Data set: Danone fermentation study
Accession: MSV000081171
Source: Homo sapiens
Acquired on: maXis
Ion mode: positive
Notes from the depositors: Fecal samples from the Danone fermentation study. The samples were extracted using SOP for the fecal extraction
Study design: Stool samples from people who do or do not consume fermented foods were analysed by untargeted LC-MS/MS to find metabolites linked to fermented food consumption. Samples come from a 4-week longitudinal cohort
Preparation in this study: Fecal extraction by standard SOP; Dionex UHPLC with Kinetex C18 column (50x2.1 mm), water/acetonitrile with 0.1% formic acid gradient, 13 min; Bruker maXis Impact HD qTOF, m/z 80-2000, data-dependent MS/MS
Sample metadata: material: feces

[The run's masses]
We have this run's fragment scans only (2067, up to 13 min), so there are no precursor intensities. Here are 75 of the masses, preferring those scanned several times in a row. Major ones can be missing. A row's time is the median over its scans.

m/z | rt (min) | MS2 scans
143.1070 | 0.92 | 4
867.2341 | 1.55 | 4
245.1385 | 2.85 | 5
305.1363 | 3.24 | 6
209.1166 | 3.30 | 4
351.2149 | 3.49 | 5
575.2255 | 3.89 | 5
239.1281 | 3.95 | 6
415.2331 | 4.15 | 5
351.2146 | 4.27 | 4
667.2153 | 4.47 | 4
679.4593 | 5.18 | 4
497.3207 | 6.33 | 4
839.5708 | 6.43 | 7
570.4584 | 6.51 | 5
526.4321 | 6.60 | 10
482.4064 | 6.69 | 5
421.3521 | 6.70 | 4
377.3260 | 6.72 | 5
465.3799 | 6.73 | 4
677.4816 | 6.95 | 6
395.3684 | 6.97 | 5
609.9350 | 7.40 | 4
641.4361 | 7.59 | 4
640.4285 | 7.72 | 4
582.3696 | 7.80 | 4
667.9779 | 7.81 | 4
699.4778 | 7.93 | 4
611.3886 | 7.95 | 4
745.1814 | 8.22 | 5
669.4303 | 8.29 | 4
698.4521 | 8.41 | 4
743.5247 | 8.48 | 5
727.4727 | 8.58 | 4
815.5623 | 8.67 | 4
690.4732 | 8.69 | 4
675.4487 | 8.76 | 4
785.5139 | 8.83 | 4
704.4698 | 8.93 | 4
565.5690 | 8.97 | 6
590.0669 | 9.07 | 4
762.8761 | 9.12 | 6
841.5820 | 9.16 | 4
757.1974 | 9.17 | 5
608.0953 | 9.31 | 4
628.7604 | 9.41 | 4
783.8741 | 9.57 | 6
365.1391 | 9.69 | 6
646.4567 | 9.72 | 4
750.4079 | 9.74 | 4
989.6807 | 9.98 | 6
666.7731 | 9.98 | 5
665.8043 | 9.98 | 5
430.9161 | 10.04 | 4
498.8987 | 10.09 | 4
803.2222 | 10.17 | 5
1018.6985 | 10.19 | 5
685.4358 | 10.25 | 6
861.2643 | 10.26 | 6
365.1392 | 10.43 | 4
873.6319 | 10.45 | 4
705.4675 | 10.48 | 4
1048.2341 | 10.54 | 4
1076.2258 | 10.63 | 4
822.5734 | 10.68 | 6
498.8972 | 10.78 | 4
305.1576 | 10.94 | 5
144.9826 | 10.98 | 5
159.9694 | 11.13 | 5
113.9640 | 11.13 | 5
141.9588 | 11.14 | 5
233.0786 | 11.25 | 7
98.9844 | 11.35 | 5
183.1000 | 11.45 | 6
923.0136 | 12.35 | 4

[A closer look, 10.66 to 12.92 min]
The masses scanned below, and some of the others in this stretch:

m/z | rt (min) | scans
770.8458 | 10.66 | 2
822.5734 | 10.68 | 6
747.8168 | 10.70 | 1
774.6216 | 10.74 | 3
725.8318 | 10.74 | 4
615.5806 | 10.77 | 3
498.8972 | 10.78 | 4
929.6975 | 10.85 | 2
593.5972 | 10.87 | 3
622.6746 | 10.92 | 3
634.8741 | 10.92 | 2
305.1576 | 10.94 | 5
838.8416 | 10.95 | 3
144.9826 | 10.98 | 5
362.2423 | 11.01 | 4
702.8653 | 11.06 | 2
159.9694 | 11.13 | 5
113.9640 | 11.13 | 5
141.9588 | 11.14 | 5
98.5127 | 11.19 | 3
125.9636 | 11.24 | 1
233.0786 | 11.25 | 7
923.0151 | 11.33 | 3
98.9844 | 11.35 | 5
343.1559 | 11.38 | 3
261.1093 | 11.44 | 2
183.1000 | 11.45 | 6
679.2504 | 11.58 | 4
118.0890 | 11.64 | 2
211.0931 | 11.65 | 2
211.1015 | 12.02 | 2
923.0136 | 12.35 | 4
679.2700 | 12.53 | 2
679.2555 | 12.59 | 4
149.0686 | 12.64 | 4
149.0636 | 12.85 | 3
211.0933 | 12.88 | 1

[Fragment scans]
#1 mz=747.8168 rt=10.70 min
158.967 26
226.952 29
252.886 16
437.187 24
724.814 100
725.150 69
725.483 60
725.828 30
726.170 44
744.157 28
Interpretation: Unknown.

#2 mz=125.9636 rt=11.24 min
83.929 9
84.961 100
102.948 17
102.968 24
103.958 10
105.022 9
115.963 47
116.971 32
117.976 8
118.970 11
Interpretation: Likely inorganic or metal-containing ion. Confidence 0.80.

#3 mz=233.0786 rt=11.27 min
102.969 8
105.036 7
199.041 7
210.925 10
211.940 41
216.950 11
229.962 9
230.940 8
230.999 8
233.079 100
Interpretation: Composition C11H14NaO4+; not identified further. This ion alone may not settle the call.

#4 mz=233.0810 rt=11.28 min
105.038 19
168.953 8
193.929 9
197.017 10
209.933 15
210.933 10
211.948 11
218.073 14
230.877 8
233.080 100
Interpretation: Tentative composition C13H13O4+. A better scan would help confirm this.

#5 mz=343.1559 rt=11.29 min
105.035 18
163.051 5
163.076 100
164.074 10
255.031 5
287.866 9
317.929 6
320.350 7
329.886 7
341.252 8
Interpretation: Composition C20H23O5+; not identified further. A better scan would help confirm this.

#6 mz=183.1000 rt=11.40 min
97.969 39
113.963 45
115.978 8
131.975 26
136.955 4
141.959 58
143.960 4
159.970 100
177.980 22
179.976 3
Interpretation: Likely inorganic or metal-containing ion. Confidence 0.80.

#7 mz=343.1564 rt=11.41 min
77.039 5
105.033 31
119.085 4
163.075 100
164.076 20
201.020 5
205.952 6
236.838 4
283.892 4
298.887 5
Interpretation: Formula candidates: C20H24ClN2O+ 0.41. By mass alone: 77.039 C6H5+.

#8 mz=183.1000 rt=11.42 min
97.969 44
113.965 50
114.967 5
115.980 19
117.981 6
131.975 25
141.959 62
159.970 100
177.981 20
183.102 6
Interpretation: Likely inorganic or metal-containing ion. Confidence 0.80.

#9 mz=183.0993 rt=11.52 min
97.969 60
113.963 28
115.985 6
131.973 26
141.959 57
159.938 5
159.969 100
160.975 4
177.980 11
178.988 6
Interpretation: Likely inorganic or metal-containing ion. Confidence 0.80.

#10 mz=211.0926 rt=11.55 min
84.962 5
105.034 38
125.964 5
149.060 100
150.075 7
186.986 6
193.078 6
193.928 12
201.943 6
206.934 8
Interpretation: Tentative composition C9H16NaO4+. A better scan would help confirm this.

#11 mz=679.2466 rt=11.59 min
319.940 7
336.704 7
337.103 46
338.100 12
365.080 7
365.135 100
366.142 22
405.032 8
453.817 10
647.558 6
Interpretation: Tentative composition C35H35N8O5S+. A better scan would help confirm this. Confidence 0.72.
Chance of each structure for C35H34N8O5S [M+H]+:
- [C-]#[N+]C(=Cc1cc2c(s1)-c1ccc(N(C)CCOC(=O)NCc3ccc(COc4nc(N)nc5nc[nH]c45)cc3)cc1C2(C)C)C(=O)OC, p=0.19
- COC(=O)C(C#N)=Cc1cc2c(s1)-c1ccc(N(C)CCOC(=O)NCc3ccc(COc4nc(N)nc5nc[nH]c45)cc3)cc1C2(C)C, p=0.09
- none of these, p=0.72

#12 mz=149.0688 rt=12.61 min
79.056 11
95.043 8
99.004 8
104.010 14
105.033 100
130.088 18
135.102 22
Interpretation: Losses from the precursor: C2H7N to 104.010.

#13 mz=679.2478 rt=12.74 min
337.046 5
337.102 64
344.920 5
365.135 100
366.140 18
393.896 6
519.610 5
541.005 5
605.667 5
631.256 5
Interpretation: Likely formula C35H34N8O5S ([M+H]+, ion C35H35N8O5S+). A better scan would help confirm this. Confidence 0.72.
Chance of each structure for C35H34N8O5S [M+H]+:
- [C-]#[N+]C(=Cc1cc2c(s1)-c1ccc(N(C)CCOC(=O)NCc3ccc(COc4nc(N)nc5nc[nH]c45)cc3)cc1C2(C)C)C(=O)OC, p=0.24
- COC(=O)C(C#N)=Cc1cc2c(s1)-c1ccc(N(C)CCOC(=O)NCc3ccc(COc4nc(N)nc5nc[nH]c45)cc3)cc1C2(C)C, p=0.12
- none of these, p=0.64

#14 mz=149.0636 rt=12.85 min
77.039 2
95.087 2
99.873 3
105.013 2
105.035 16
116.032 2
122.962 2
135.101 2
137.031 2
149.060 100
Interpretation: Not annotated.

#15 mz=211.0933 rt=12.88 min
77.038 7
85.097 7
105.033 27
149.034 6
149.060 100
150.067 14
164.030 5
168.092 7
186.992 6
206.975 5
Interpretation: Tentative composition C9H16NaO4+. The call may need more than this one scan.

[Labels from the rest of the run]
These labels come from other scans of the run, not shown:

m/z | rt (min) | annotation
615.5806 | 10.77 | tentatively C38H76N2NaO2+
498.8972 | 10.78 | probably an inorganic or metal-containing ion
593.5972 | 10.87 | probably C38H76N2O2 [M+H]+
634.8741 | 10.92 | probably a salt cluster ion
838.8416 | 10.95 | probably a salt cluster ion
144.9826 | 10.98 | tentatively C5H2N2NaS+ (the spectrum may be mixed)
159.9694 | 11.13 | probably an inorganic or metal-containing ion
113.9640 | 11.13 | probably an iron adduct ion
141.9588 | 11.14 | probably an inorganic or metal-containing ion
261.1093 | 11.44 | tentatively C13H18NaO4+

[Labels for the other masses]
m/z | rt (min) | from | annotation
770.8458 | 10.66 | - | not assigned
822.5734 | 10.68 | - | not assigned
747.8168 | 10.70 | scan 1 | not assigned
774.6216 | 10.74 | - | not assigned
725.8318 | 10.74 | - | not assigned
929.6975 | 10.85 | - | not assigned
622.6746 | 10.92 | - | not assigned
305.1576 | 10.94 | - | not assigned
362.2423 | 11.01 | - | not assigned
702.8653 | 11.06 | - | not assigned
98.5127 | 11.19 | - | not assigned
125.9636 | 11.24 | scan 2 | probably an inorganic or metal-containing ion
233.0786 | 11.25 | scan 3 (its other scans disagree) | probably C11H14NaO4+
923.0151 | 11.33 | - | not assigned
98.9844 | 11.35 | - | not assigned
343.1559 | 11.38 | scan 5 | probably C20H23O5+
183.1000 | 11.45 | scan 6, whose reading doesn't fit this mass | not assigned
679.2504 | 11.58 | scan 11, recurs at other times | tentatively C35H35N8O5S+ (perhaps background, or a peak's tail)
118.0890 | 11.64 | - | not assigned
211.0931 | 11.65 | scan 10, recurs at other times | tentatively C9H16NaO4+ (perhaps background, or a peak's tail)
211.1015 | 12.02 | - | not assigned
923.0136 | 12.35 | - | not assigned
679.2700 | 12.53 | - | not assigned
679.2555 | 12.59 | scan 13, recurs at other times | probably C35H34N8O5S [M+H]+ (perhaps background, or a peak's tail)
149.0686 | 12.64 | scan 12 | not assigned
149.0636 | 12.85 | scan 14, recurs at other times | not assigned (perhaps background, or a peak's tail)
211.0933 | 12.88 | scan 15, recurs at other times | tentatively C9H16NaO4+ (perhaps background, or a peak's tail)